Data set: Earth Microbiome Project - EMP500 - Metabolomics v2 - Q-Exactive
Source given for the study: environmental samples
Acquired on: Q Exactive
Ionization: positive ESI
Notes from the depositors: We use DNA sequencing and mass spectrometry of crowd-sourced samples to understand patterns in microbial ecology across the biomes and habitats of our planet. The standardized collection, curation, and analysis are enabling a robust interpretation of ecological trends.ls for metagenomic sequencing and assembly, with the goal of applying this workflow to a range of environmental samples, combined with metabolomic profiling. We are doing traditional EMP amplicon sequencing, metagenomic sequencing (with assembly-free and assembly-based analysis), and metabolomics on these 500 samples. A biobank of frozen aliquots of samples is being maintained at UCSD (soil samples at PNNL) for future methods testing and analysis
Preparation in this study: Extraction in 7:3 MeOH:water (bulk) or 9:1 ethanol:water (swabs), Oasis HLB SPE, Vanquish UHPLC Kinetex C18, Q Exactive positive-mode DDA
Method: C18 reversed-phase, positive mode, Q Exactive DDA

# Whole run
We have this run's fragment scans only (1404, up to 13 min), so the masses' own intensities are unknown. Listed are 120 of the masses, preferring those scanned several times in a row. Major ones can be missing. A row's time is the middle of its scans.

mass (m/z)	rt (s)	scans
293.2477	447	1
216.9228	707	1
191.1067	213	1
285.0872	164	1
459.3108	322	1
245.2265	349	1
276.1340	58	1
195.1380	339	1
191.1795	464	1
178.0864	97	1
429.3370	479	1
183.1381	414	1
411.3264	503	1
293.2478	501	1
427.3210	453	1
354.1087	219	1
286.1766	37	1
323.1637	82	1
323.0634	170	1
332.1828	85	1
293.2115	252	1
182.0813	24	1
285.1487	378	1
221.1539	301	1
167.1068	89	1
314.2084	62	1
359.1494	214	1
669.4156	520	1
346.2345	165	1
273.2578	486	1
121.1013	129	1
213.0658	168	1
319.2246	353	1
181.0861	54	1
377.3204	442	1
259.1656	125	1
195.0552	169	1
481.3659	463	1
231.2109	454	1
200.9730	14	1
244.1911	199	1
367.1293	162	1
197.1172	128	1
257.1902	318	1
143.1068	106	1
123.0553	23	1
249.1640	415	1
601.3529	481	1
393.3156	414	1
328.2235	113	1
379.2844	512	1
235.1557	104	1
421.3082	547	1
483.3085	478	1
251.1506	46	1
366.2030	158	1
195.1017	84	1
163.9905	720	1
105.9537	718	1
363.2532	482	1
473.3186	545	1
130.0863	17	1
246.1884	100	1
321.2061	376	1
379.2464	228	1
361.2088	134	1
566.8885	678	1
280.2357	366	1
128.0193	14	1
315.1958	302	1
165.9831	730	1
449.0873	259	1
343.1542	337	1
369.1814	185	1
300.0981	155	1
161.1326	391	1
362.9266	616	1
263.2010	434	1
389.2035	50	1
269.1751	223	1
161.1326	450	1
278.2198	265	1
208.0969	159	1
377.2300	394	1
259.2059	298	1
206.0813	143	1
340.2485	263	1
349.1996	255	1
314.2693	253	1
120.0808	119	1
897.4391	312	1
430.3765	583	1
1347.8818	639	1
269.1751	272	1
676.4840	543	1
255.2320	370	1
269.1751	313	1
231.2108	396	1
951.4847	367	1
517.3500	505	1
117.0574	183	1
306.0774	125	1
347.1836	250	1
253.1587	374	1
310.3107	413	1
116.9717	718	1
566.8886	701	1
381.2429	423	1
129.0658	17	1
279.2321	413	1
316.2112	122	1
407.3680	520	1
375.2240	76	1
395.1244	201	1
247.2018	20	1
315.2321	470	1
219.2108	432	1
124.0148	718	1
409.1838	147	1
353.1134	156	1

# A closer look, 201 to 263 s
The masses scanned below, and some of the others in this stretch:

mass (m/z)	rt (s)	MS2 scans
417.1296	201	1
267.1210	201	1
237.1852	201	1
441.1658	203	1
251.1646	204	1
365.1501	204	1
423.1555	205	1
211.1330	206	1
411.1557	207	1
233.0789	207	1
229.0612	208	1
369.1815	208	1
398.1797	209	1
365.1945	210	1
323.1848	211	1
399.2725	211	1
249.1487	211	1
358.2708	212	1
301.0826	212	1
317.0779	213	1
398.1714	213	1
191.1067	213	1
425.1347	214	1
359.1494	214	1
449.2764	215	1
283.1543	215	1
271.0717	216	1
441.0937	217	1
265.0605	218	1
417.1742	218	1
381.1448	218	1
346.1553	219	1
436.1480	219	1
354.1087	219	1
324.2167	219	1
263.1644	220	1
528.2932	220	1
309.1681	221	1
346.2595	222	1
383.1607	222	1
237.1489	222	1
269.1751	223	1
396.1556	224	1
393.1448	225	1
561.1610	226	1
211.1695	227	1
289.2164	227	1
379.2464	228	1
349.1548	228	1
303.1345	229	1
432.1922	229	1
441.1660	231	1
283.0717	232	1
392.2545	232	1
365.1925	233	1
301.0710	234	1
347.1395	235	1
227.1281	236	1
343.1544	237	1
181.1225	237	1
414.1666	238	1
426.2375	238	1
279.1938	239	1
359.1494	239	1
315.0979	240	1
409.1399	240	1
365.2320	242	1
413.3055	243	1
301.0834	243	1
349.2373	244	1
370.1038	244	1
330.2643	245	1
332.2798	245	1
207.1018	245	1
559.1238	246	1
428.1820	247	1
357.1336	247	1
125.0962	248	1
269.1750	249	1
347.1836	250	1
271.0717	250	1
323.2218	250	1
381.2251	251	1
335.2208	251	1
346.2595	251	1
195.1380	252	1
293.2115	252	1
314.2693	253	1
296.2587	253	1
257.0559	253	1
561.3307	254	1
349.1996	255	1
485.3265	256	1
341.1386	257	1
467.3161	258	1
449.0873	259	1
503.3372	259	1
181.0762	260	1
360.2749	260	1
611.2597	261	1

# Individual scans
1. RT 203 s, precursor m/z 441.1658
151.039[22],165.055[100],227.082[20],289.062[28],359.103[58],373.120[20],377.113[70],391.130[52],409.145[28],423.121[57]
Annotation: Best ion formula, uncertain: C23H25N2O7+.
Annotated peaks: 151.039 C8H7O3+ | 165.055 C9H9O3+ | 227.082 C13H11N2O2+ | 359.103 C21H15N2O4+ | 377.113 C21H17N2O5+ | 391.130 C22H19N2O5+

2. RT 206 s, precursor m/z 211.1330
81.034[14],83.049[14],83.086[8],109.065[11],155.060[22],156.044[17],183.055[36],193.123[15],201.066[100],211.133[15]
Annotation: Ion formula C12H19O3+; adduct and structure open. Much of the strong signal is not assigned to this ion.

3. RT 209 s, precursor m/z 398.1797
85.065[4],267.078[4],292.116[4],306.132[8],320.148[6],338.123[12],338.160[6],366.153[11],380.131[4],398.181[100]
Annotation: Mass differences fit CH4O to 366.153, C2H4O2 to 338.160. By mass alone: 85.065 C5H9O+.

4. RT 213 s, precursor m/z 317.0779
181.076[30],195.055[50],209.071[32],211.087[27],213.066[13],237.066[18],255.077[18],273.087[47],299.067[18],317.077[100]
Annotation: Best ion formula, uncertain: C15H13N2O6+.
Annotated peaks: 181.076 C12H9N2+ | 195.055 C12H7N2O+ | 209.071 C13H9N2O+ | 211.087 C13H11N2O+ | 213.066 C12H9N2O2+ | 237.066 C14H9N2O2+ | 255.077 C14H11N2O3+ | 273.087 C14H13N2O4+ | 299.067 C15H11N2O5+ | 317.077 C15H13N2O6+ precursor

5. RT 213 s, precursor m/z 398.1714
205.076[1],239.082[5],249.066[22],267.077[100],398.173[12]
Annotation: Likely formula C21H23N3O5 ([M+H]+, ion C21H24N3O5+).
Annotated peaks: 239.082 C14H11N2O2+ | 249.066 C15H9N2O2+ | 267.077 C15H11N2O3+ | 398.173 C21H24N3O5+ precursor

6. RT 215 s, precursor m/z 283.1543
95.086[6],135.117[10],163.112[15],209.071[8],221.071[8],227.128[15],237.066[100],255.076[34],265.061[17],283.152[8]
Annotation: Best ion formula, uncertain: C15H23O5+.

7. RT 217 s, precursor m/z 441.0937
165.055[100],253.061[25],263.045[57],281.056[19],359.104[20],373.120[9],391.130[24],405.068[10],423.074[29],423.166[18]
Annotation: Tentative formulas, best first: C21H17N2O9+, score 0.09; C22H21N2O4S2+, score 0.08.

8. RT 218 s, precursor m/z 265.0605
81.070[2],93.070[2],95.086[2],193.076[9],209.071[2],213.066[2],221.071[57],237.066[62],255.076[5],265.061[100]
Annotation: Mass differences fit CO to 237.066, CO2 to 221.071. Tentative formulas, best first: C15H9N2O3+, score 0.11.

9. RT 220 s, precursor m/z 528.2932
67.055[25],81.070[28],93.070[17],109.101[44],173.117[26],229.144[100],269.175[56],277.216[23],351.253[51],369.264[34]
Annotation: By mass alone: 173.117 C9H17O3+, 109.101 C8H13+, 93.070 C7H9+, 81.070 C6H9+, 67.055 C5H7+. Tentative formulas, best first: C23H47NO10P+, score 0.33.

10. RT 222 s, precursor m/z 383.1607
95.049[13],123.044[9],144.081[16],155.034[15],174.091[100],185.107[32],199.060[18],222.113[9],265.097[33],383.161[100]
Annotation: Best ion formula, uncertain: C21H23N2O5+.
Annotated peaks: 95.049 C6H7O+ | 123.044 C7H7O2+ | 144.081 C10H10N+ | 155.034 C7H7O4+ | 174.091 C11H12NO+ | 185.107 C12H13N2+ | 199.060 C9H11O5+ | 222.113 C12H16NO3+ | 265.097 C16H13N2O2+ | 383.161 C21H23N2O5+ precursor

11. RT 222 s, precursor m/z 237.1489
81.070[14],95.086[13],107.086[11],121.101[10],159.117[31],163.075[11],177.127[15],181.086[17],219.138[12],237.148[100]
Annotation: Likely formula C14H20O3 ([M+H]+, ion C14H21O3+).
Annotated peaks: 81.070 C6H9+ | 95.086 C7H11+ | 107.086 C8H11+ | 159.117 C12H15+ | 163.075 C10H11O2+ | 177.127 C12H17O+ | 181.086 C10H13O3+ | 219.138 C14H19O2+ | 237.148 C14H21O3+ precursor

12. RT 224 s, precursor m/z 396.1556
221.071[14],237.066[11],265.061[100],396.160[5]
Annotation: Likely formula C21H21N3O5 ([M+H]+, ion C21H22N3O5+).
Possible structures for C21H21N3O5 [M+H]+ (probability): CC(C)CC(NC(=O)c1ccc2c(c1)C(=O)N(Cc1ccncc1)C2=O)C(=O)O: 0.05 | CC(O)C1CN(C(=O)c2ccc3c(=O)n(-c4ccccc4)c(=O)[nH]c3c2)CCO1: 0.04 | CC(C)CC(NC(=O)c1cccc(N2C(=O)c3cccc(N)c3C2=O)c1)C(=O)O (in silico): 0.03 | other: 0.88
Annotated peaks: 221.071 C14H9N2O+ | 237.066 C14H9N2O2+ | 265.061 C15H9N2O3+ | 396.160 C21H22N3O5+ precursor

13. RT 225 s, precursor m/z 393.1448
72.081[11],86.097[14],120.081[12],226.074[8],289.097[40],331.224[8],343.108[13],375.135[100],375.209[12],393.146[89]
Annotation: Likely formula C22H20N2O5 ([M+H]+, ion C22H21N2O5+).
Annotated peaks: 72.081 C4H10N+ | 86.097 C5H12N+ | 120.081 C8H10N+ | 289.097 C18H13N2O2+ | 343.108 C21H15N2O3+ | 375.135 C22H19N2O4+ | 393.146 C22H21N2O5+ precursor

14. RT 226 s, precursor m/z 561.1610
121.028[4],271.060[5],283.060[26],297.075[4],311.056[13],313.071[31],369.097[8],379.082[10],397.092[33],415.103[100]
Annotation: Likely formula C27H28O13 ([M+H]+, ion C27H29O13+).
Annotated peaks: 121.028 C7H5O2+ | 271.060 C15H11O5+ | 283.060 C16H11O5+ | 297.075 C17H13O5+ | 311.056 C17H11O6+ | 313.071 C17H13O6+ | 369.097 C20H17O7+ | 379.082 C21H15O7+ | 397.092 C21H17O8+ | 415.103 C21H19O9+

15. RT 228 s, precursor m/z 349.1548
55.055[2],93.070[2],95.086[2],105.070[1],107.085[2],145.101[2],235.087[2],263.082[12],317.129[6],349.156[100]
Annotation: Ion formula C21H21N2O3+; adduct and structure open. A better scan would help confirm this.
Possible structures for C21H21N2O3 [M]+ (probability): Serpentine, COC(=O)C1=COC(C)C2C[n+]3ccc4c([nH]c5ccccc54)c3CC12: 0.22 | other: 0.78
Annotated peaks: 55.055 C4H7+ | 93.070 C7H9+ | 95.086 C7H11+ | 105.070 C8H9+ | 107.085 C8H11+ | 145.101 C11H13+ | 235.087 C15H11N2O+ | 263.082 C16H11N2O2+ | 317.129 C20H17N2O2+ | 349.156 C21H21N2O3+ precursor

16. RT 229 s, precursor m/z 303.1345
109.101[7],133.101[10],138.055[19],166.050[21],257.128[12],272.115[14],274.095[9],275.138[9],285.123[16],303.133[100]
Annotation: Likely formula C16H18N2O4 ([M+H]+, ion C16H19N2O4+). A better scan would help confirm this.
Possible structures for C16H18N2O4 [M+H]+ (probability): C=CC1=C(C)C(=CC2=C(C)C(CCC(=O)O)C(=O)N2)NC1=O: 0.31 | C=CC1=C(C)C(=O)NC1=CC1=C(C)C(CCC(=O)O)C(=O)N1: 0.28 | other: 0.41
Annotated peaks: 109.101 C8H13+ | 138.055 C7H8NO2+ | 166.050 C8H8NO3+ | 257.128 C15H17N2O2+ | 272.115 C15H16N2O3+• | 274.095 C14H14N2O4+• | 285.123 C16H17N2O3+ | 303.133 C16H19N2O4+ precursor

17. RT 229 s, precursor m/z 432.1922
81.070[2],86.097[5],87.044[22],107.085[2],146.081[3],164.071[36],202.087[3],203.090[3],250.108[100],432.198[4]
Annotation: Tentative formulas, best first: C25H26N3O4+, score 0.87. The first would be C25H25N3O4 as [M+H]+. If C25H26N3O4+: fragment formulas: 250.108 C13H16NO4+, 164.071 C9H10NO2+, 87.044 C4H7O2+, 86.097 C5H12N+.

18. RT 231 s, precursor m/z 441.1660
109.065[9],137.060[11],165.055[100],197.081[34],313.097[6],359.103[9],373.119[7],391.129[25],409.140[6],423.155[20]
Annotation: Likely formula C23H24N2O7 ([M+H]+, ion C23H25N2O7+).
Annotated peaks: 109.065 C7H9O+ | 137.060 C8H9O2+ | 165.055 C9H9O3+ | 197.081 C10H13O4+ | 313.097 C20H13N2O2+ | 359.103 C21H15N2O4+ | 373.119 C22H17N2O4+ | 391.129 C22H19N2O5+ | 409.140 C22H21N2O6+ | 423.155 C23H23N2O6+

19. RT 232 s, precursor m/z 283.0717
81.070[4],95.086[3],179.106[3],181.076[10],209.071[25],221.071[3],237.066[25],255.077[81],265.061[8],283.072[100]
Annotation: Ion formula C15H11N2O4+; adduct and structure open.
Annotated peaks: 181.076 C12H9N2+ | 209.071 C13H9N2O+ | 237.066 C14H9N2O2+ | 255.077 C14H11N2O3+ | 265.061 C15H9N2O3+ | 283.072 C15H11N2O4+ precursor

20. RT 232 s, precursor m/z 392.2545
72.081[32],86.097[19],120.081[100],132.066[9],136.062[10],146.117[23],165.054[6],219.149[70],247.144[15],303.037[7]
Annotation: Likely formula C21H33N3O4 ([M+H]+, ion C21H34N3O4+).
Annotated peaks: 72.081 C4H10N+ | 86.097 C5H12N+ | 120.081 C8H10N+ | 132.066 C5H10NO3+ | 146.117 C7H16NO2+ | 165.054 C9H9O3+ | 219.149 C13H19N2O+ | 247.144 C14H19N2O2+

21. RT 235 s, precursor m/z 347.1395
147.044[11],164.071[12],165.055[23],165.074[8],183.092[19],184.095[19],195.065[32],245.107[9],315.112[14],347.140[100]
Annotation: No confident match or formula.

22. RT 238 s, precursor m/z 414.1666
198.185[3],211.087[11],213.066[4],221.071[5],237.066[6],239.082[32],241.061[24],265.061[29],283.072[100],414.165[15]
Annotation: Likely formula C21H23N3O6 ([M+H]+, ion C21H24N3O6+).
Possible structures for C21H23N3O6 [M+H]+ (probability): CC(C)CC(NC(=O)CC(O)c1nc(C(=O)O)cc2c1[nH]c1ccccc12)C(=O)O (in silico): 0.15 | CCC(C)C(NC(=O)CC(O)c1nc(C(=O)O)cc2c1[nH]c1ccccc12)C(=O)O (in silico): 0.03 | other: 0.82
Annotated peaks: 211.087 C13H11N2O+ | 213.066 C12H9N2O2+ | 221.071 C14H9N2O+ | 237.066 C14H9N2O2+ | 239.082 C14H11N2O2+ | 241.061 C13H9N2O3+ | 265.061 C15H9N2O3+ | 283.072 C15H11N2O4+ | 414.165 C21H24N3O6+ precursor

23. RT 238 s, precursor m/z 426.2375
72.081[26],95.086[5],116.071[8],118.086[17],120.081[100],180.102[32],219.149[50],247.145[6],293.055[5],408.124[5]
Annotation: Likely formula C24H31N3O4 ([M+H]+, ion C24H32N3O4+).
Possible structures for C24H31N3O4 [M+H]+ (probability): COC(=O)C(Cc1ccccc1)NC(=O)C(NC(=O)C(N)Cc1ccccc1)C(C)C (in silico): 0.15 | other: 0.85
Annotated peaks: 72.081 C4H10N+ | 95.086 C7H11+ | 116.071 C5H10NO2+ | 118.086 C5H12NO2+ | 120.081 C8H10N+ | 180.102 C10H14NO2+ | 219.149 C13H19N2O+ | 247.145 C14H19N2O2+

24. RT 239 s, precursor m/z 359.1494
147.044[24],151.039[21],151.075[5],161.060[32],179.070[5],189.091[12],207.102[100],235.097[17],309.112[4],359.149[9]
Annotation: Tentatively COc1cc(C(=O)C(C)C(C)C(=O)c2ccc(O)c(OC)c2)ccc1O or a related isomer (C20H22O6, [M+H]+).
Possible structures for C20H22O6 [M+H]+ (probability): COc1cc(C(=O)C(C)C(C)C(=O)c2ccc(O)c(OC)c2)ccc1O: 0.38 | COc1cc(C(=O)C2COC(c3ccc(O)c(OC)c3)C2C)ccc1O: 0.03 | other: 0.59
Annotated peaks: 147.044 C9H7O2+ | 151.039 C8H7O3+ | 151.075 C9H11O2+ | 161.060 C10H9O2+ | 179.070 C10H11O3+ | 189.091 C12H13O2+ | 207.102 C12H15O3+ | 235.097 C13H15O4+ | 309.112 C19H17O4+ | 359.149 C20H23O6+ precursor

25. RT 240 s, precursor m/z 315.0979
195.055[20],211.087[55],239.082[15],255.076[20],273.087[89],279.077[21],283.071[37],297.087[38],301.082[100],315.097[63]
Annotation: Likely formula C16H14N2O5 ([M+H]+, ion C16H15N2O5+).
Possible structures for C16H14N2O5 [M+H]+ (probability): COC(=O)c1cc2c([nH]c3ccccc32)c(C(O)CC(=O)O)n1 (in silico): 0.14 | COC(=O)c1cc2c([nH]1)-c1cccnc1C(O)(CC(C)=O)C2=O: 0.03 | other: 0.83
Annotated peaks: 195.055 C12H7N2O+ | 211.087 C13H11N2O+ | 239.082 C14H11N2O2+ | 255.076 C14H11N2O3+ | 273.087 C14H13N2O4+ | 279.077 C16H11N2O3+ | 283.071 C15H11N2O4+ | 297.087 C16H13N2O4+ | 301.082 C15H13N2O5+ | 315.097 C16H15N2O5+ precursor

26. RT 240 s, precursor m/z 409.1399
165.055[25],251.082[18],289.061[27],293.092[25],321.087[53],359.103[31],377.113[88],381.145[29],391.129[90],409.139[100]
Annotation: Likely formula C22H20N2O6 ([M+H]+, ion C22H21N2O6+).
Possible structures for C22H20N2O6 [M+H]+ (probability): C=CC1C(O)OC=C(C(=O)OC)C1Cc1nc(C(=O)O)cc2c1[nH]c1ccccc12 (in silico): 0.05 | COC(=O)C1=COC(C)C2C1Cc1nc(C(=O)O)cc3c4ccccc4n(c13)C2O (in silico): 0.05 | other: 0.90
Annotated peaks: 165.055 C9H9O3+ | 251.082 C15H11N2O2+ | 289.061 C17H9N2O3+ | 293.092 C17H13N2O3+ | 321.087 C18H13N2O4+ | 359.103 C21H15N2O4+ | 377.113 C21H17N2O5+ | 381.145 C21H21N2O5+ | 391.129 C22H19N2O5+ | 409.139 C22H21N2O6+ precursor

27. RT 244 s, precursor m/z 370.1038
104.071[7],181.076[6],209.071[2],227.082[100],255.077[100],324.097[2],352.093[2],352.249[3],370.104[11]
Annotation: Likely formula C18H15N3O6 ([M+H]+, ion C18H16N3O6+).
Possible structures for C18H15N3O6 [M+H]+ (probability): CC(=O)c1nc(C(=O)NC(CC(=O)O)C(=O)O)cc2c1[nH]c1ccccc12 (in silico): 0.21 | other: 0.79
Annotated peaks: 181.076 C12H9N2+ | 227.082 C13H11N2O2+ | 255.077 C14H11N2O3+ | 370.104 C18H16N3O6+ precursor

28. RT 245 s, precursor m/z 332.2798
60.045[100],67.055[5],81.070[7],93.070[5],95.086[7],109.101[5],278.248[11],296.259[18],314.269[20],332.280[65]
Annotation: Likely formula C18H37NO4 ([M+H]+, ion C18H38NO4+).
Possible structures for C18H37NO4 [M+H]+ (probability): OCC(O)CCCCCCCCCCC1CCC(O)C(CO)N1: 0.14 | other: 0.86
Annotated peaks: 60.045 C2H6NO+ | 67.055 C5H7+ | 81.070 C6H9+ | 93.070 C7H9+ | 95.086 C7H11+ | 109.101 C8H13+ | 278.248 C18H32NO+ | 296.259 C18H34NO2+ | 314.269 C18H36NO3+ | 332.280 C18H38NO4+ precursor

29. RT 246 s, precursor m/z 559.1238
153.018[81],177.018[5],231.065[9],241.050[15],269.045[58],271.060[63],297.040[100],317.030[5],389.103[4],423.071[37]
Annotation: Likely Garcinia biflavonoid 1, O=C1c2c(O)cc(O)c(C3C(=O)c4c(O)cc(O)cc4OC3c3ccc(O)cc3)c2OC(c2ccc(O)cc2)C1O or a close isomer (C30H22O11, [M+H]+). Class: Flavonoids.
Possible structures for C30H22O11 [M+H]+ (probability): Garcinia biflavonoid 1, O=C1c2c(O)cc(O)c(C3C(=O)c4c(O)cc(O)cc4OC3c3ccc(O)cc3)c2OC(c2ccc(O)cc2)C1O: 0.27 | O=C1CC(c2ccc(O)c(O)c2)Oc2c1c(O)cc(O)c2C1C(=O)c2c(O)cc(O)cc2OC1c1ccc(O)cc1: 0.16 | O=C1c2c(O)cc(O)cc2OC(c2ccc(O)cc2)C1c1c(O)cc2c(c1O)C(=O)C(O)(Cc1ccc(O)cc1)O2: 0.04 | O=C(C(O)=Cc1ccc(O)cc1)c1c(O)cc(O)c(C2C(=O)c3c(O)cc(O)cc3OC2c2ccc(O)cc2)c1O: 0.03 | other: 0.50
Annotated peaks: 153.018 C7H5O4+ | 177.018 C9H5O4+ | 231.065 C13H11O4+ | 241.050 C14H9O4+ | 269.045 C15H9O5+ | 271.060 C15H11O5+ | 297.040 C16H9O6+ | 317.030 C15H9O8+ | 423.071 C22H15O9+

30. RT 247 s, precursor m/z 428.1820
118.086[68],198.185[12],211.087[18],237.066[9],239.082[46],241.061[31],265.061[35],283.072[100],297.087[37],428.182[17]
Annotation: Best ion formula, uncertain: C22H26N3O6+.
Annotated peaks: 118.086 C5H12NO2+ | 211.087 C13H11N2O+ | 237.066 C14H9N2O2+ | 239.082 C14H11N2O2+ | 241.061 C13H9N2O3+ | 265.061 C15H9N2O3+ | 283.072 C15H11N2O4+ | 297.087 C16H13N2O4+ | 428.182 C22H26N3O6+ precursor

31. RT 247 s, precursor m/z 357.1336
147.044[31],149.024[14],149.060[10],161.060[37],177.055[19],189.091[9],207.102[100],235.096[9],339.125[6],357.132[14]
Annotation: Ion formula C20H21O6+; adduct and structure open.
Annotated peaks: 147.044 C9H7O2+ | 149.024 C8H5O3+ | 149.060 C9H9O2+ | 161.060 C10H9O2+ | 177.055 C10H9O3+ | 189.091 C12H13O2+ | 207.102 C12H15O3+ | 235.096 C13H15O4+ | 357.132 C20H21O6+ precursor

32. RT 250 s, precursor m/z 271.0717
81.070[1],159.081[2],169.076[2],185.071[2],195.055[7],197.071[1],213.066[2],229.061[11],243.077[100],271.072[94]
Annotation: Likely formula C14H10N2O4 ([M+H]+, ion C14H11N2O4+).
Possible structures for C14H10N2O4 [M+H]+ (probability): O=C(O)c1cc2c([nH]c3ccccc32)c(C(=O)CO)n1 (in silico): 0.21 | other: 0.79
Annotated peaks: 195.055 C12H7N2O+ | 229.061 C12H9N2O3+ | 243.077 C13H11N2O3+ | 271.072 C14H11N2O4+ precursor

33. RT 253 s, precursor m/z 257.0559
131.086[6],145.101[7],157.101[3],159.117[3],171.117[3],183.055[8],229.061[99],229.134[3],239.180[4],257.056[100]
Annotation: Likely formula C13H8N2O4 ([M+H]+, ion C13H9N2O4+).
Annotated peaks: 183.055 C11H7N2O+ | 229.061 C12H9N2O3+ | 257.056 C13H9N2O4+ precursor

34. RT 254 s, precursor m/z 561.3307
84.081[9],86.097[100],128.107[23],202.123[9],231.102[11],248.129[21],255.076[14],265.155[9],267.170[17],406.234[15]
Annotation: Likely formula C29H44N4O7 ([M+H]+, ion C29H45N4O7+). Class: Carboxylic acids and derivatives.
Annotated peaks: 84.081 C5H10N+ | 86.097 C5H12N+ | 128.107 C7H14NO+ | 202.123 C13H16NO+ | 231.102 C14H15O3+ | 248.129 C14H18NO3+ | 255.076 C14H11N2O3+ | 265.155 C14H21N2O3+ | 267.170 C14H23N2O3+ | 406.234 C21H32N3O5+

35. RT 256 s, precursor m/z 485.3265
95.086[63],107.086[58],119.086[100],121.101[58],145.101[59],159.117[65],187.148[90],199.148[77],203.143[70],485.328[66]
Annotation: Level 3: related to the [M+H]+ ion of 3-O-Acetyl-16alpha-hydroxytrametenolic acid, CC(=O)OC1CCC2(C)C3=C(CCC2C1(C)C)C1(C)CC(O)C(C(CCC=C(C)C)C(=O)O)C1(C)CC3, with -C2H6 (-30.0470 Da). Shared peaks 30, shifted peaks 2. Ion C30H45O5+, neutral C30H44O5. The formula is firmer than the structure.
Annotated peaks: 95.086 C7H11+ | 107.086 C8H11+ | 119.086 C9H11+ | 145.101 C11H13+ | 159.117 C12H15+ | 187.148 C14H19+ | 199.148 C15H19+ | 485.328 C30H45O5+ precursor

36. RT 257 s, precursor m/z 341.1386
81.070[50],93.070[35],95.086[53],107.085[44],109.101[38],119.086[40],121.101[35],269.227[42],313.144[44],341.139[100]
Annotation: Ion formula C20H21O5+; adduct and structure open.
Annotated peaks: 81.070 C6H9+ | 93.070 C7H9+ | 95.086 C7H11+ | 107.085 C8H11+ | 109.101 C8H13+ | 119.086 C9H11+ | 313.144 C19H21O4+ | 341.139 C20H21O5+ precursor

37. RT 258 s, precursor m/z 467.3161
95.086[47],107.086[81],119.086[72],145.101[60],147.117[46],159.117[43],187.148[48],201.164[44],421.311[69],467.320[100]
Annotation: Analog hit: Asiatic Acid | CC1CCC2(C(=O)O)CCC3(C)C(=CCC4C5(C)CC(O)C(O)C(C)(CO)C5CCC43C)C2C1C | [M+H-H2O]+ | delta -4.0313 | -H4. (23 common, 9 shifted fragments) That gives C30H43O4+. The scaffold is a hypothesis.
Annotated peaks: 95.086 C7H11+ | 107.086 C8H11+ | 119.086 C9H11+ | 145.101 C11H13+ | 147.117 C11H15+ | 159.117 C12H15+ | 187.148 C14H19+ | 201.164 C15H21+ | 421.311 C29H41O2+ | 467.320 C30H43O4+ precursor

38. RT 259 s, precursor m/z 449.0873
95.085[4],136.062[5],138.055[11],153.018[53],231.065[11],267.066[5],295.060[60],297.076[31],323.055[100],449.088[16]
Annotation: [M+H]+ of C24H16O9; best candidate, uncertain: O=C1c2c(O)cc(O)cc2OC(c2ccc(O)cc2)C1c1c(O)cc(O)c2c(=O)ccoc12.
Possible structures for C24H16O9 [M+H]+ (probability): O=C1c2c(O)cc(O)cc2OC(c2ccc(O)cc2)C1c1c(O)cc(O)c2c(=O)ccoc12: 0.54 | other: 0.46
Annotated peaks: 153.018 C7H5O4+ | 231.065 C13H11O4+ | 267.066 C16H11O4+ | 295.060 C17H11O5+ | 297.076 C17H13O5+ | 323.055 C18H11O6+ | 449.088 C24H17O9+ precursor

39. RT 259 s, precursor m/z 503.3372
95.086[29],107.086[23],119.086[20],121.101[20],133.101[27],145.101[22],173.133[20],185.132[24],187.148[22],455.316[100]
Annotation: Ion formula C30H47O6+; adduct and structure open.
Annotated peaks: 95.086 C7H11+ | 107.086 C8H11+ | 119.086 C9H11+ | 145.101 C11H13+ | 173.133 C13H17+ | 185.132 C14H17+ | 187.148 C14H19+ | 455.316 C29H43O4+

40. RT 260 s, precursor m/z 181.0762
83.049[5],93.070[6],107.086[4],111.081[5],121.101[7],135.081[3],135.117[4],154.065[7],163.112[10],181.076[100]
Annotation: Mass differences fit HCN to 154.065. By mass alone: 154.065 C11H8N+, 107.086 C8H11+, 93.070 C7H9+.

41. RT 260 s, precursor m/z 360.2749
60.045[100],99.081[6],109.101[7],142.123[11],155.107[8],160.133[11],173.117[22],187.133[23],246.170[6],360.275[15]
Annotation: Likely formula C19H37NO5 ([M+H]+, ion C19H38NO5+).
Annotated peaks: 60.045 C2H6NO+ | 99.081 C6H11O+ | 109.101 C8H13+ | 142.123 C8H16NO+ | 155.107 C9H15O2+ | 160.133 C8H18NO2+ | 173.117 C9H17O3+ | 187.133 C10H19O3+ | 246.170 C12H24NO4+ | 360.275 C19H38NO5+ precursor

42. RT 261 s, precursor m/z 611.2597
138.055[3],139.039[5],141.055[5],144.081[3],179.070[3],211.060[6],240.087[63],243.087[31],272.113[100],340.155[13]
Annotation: Tentative formulas, best first: C32H39N2O10+, score 0.08.

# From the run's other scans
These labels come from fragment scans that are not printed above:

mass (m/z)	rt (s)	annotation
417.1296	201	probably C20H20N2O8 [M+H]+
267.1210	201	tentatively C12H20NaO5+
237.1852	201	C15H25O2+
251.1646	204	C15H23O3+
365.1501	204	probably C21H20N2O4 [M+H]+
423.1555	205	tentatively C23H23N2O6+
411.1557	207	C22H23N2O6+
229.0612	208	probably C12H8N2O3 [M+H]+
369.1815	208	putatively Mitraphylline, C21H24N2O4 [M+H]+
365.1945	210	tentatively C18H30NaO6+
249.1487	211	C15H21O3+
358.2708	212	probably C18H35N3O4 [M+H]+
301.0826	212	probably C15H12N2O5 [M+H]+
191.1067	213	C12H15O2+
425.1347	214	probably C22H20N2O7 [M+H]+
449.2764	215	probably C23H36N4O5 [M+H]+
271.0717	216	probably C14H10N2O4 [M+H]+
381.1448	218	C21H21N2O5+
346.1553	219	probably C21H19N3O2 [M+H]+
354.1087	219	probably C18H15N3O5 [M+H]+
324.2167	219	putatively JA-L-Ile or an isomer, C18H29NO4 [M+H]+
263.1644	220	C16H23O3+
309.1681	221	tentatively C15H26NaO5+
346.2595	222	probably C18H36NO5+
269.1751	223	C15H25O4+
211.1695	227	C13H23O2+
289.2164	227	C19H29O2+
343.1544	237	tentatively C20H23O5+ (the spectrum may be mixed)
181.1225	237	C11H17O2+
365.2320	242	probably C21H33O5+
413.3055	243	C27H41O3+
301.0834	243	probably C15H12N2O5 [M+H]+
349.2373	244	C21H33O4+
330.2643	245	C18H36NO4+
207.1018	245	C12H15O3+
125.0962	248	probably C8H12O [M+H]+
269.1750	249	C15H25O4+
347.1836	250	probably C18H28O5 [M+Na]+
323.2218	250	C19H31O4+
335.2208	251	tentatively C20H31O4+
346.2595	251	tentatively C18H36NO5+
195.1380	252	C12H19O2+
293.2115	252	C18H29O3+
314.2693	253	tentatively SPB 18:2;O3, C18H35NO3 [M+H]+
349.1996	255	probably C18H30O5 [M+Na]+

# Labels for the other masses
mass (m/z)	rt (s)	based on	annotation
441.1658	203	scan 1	tentatively C23H25N2O7+
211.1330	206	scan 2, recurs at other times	probably C12H19O3+ (the spectrum may be mixed) (perhaps background, or a peak's tail)
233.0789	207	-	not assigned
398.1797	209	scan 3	not assigned
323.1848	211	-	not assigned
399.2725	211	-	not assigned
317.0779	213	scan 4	tentatively C15H13N2O6+
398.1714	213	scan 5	probably C21H23N3O5 [M+H]+
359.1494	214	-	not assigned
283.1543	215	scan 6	tentatively C15H23O5+
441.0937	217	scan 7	not assigned
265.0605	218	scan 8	not assigned
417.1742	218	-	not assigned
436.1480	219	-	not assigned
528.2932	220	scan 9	not assigned
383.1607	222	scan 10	tentatively C21H23N2O5+
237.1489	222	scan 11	probably C14H20O3 [M+H]+
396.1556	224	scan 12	probably C21H21N3O5 [M+H]+
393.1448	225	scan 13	probably C22H20N2O5 [M+H]+
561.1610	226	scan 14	probably C27H28O13 [M+H]+
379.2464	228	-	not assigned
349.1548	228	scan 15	probably C21H21N2O3+
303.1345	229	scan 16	probably C16H18N2O4 [M+H]+
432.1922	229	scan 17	not assigned
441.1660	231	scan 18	probably C23H24N2O7 [M+H]+
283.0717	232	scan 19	C15H11N2O4+
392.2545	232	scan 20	probably C21H33N3O4 [M+H]+
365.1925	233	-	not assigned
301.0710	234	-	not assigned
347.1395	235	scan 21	not assigned
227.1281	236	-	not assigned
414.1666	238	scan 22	probably C21H23N3O6 [M+H]+
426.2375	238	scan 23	probably C24H31N3O4 [M+H]+
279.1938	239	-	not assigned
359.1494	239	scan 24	tentatively COc1cc(C(=O)C(C)C(C)C(=O)c2ccc(O)c(OC)c2)ccc1O or an isomer, C20H22O6 [M+H]+
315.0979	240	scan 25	probably C16H14N2O5 [M+H]+
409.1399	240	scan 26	probably C22H20N2O6 [M+H]+
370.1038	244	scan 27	probably C18H15N3O6 [M+H]+
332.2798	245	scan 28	probably C18H37NO4 [M+H]+
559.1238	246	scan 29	likely Garcinia biflavonoid 1 or an isomer, C30H22O11 [M+H]+
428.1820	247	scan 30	tentatively C22H26N3O6+
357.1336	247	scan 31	C20H21O6+
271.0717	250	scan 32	probably C14H10N2O4 [M+H]+
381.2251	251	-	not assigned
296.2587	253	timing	probably [M+H-H2O]+ of the molecule that gives 314.2693 (tentatively SPB 18:2;O3)
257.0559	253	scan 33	probably C13H8N2O4 [M+H]+
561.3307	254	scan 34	probably C29H44N4O7 [M+H]+
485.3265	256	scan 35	probably C30H44O5 [M+H]+
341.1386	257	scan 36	C20H21O5+
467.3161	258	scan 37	C30H43O4+
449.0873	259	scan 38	tentatively O=C1c2c(O)cc(O)cc2OC(c2ccc(O)cc2)C1c1c(O)cc(O)c2c(=O)ccoc12, C24H16O9 [M+H]+
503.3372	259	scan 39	C30H47O6+
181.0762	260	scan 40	not assigned
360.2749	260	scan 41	probably C19H37NO5 [M+H]+
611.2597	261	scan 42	not assigned

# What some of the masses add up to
- At 253 s, 2 masses probably come from one molecule, tentatively SPB 18:2;O3 (C18H35NO3): 314.2693 [M+H]+ and 296.2587 [M+H-H2O]+.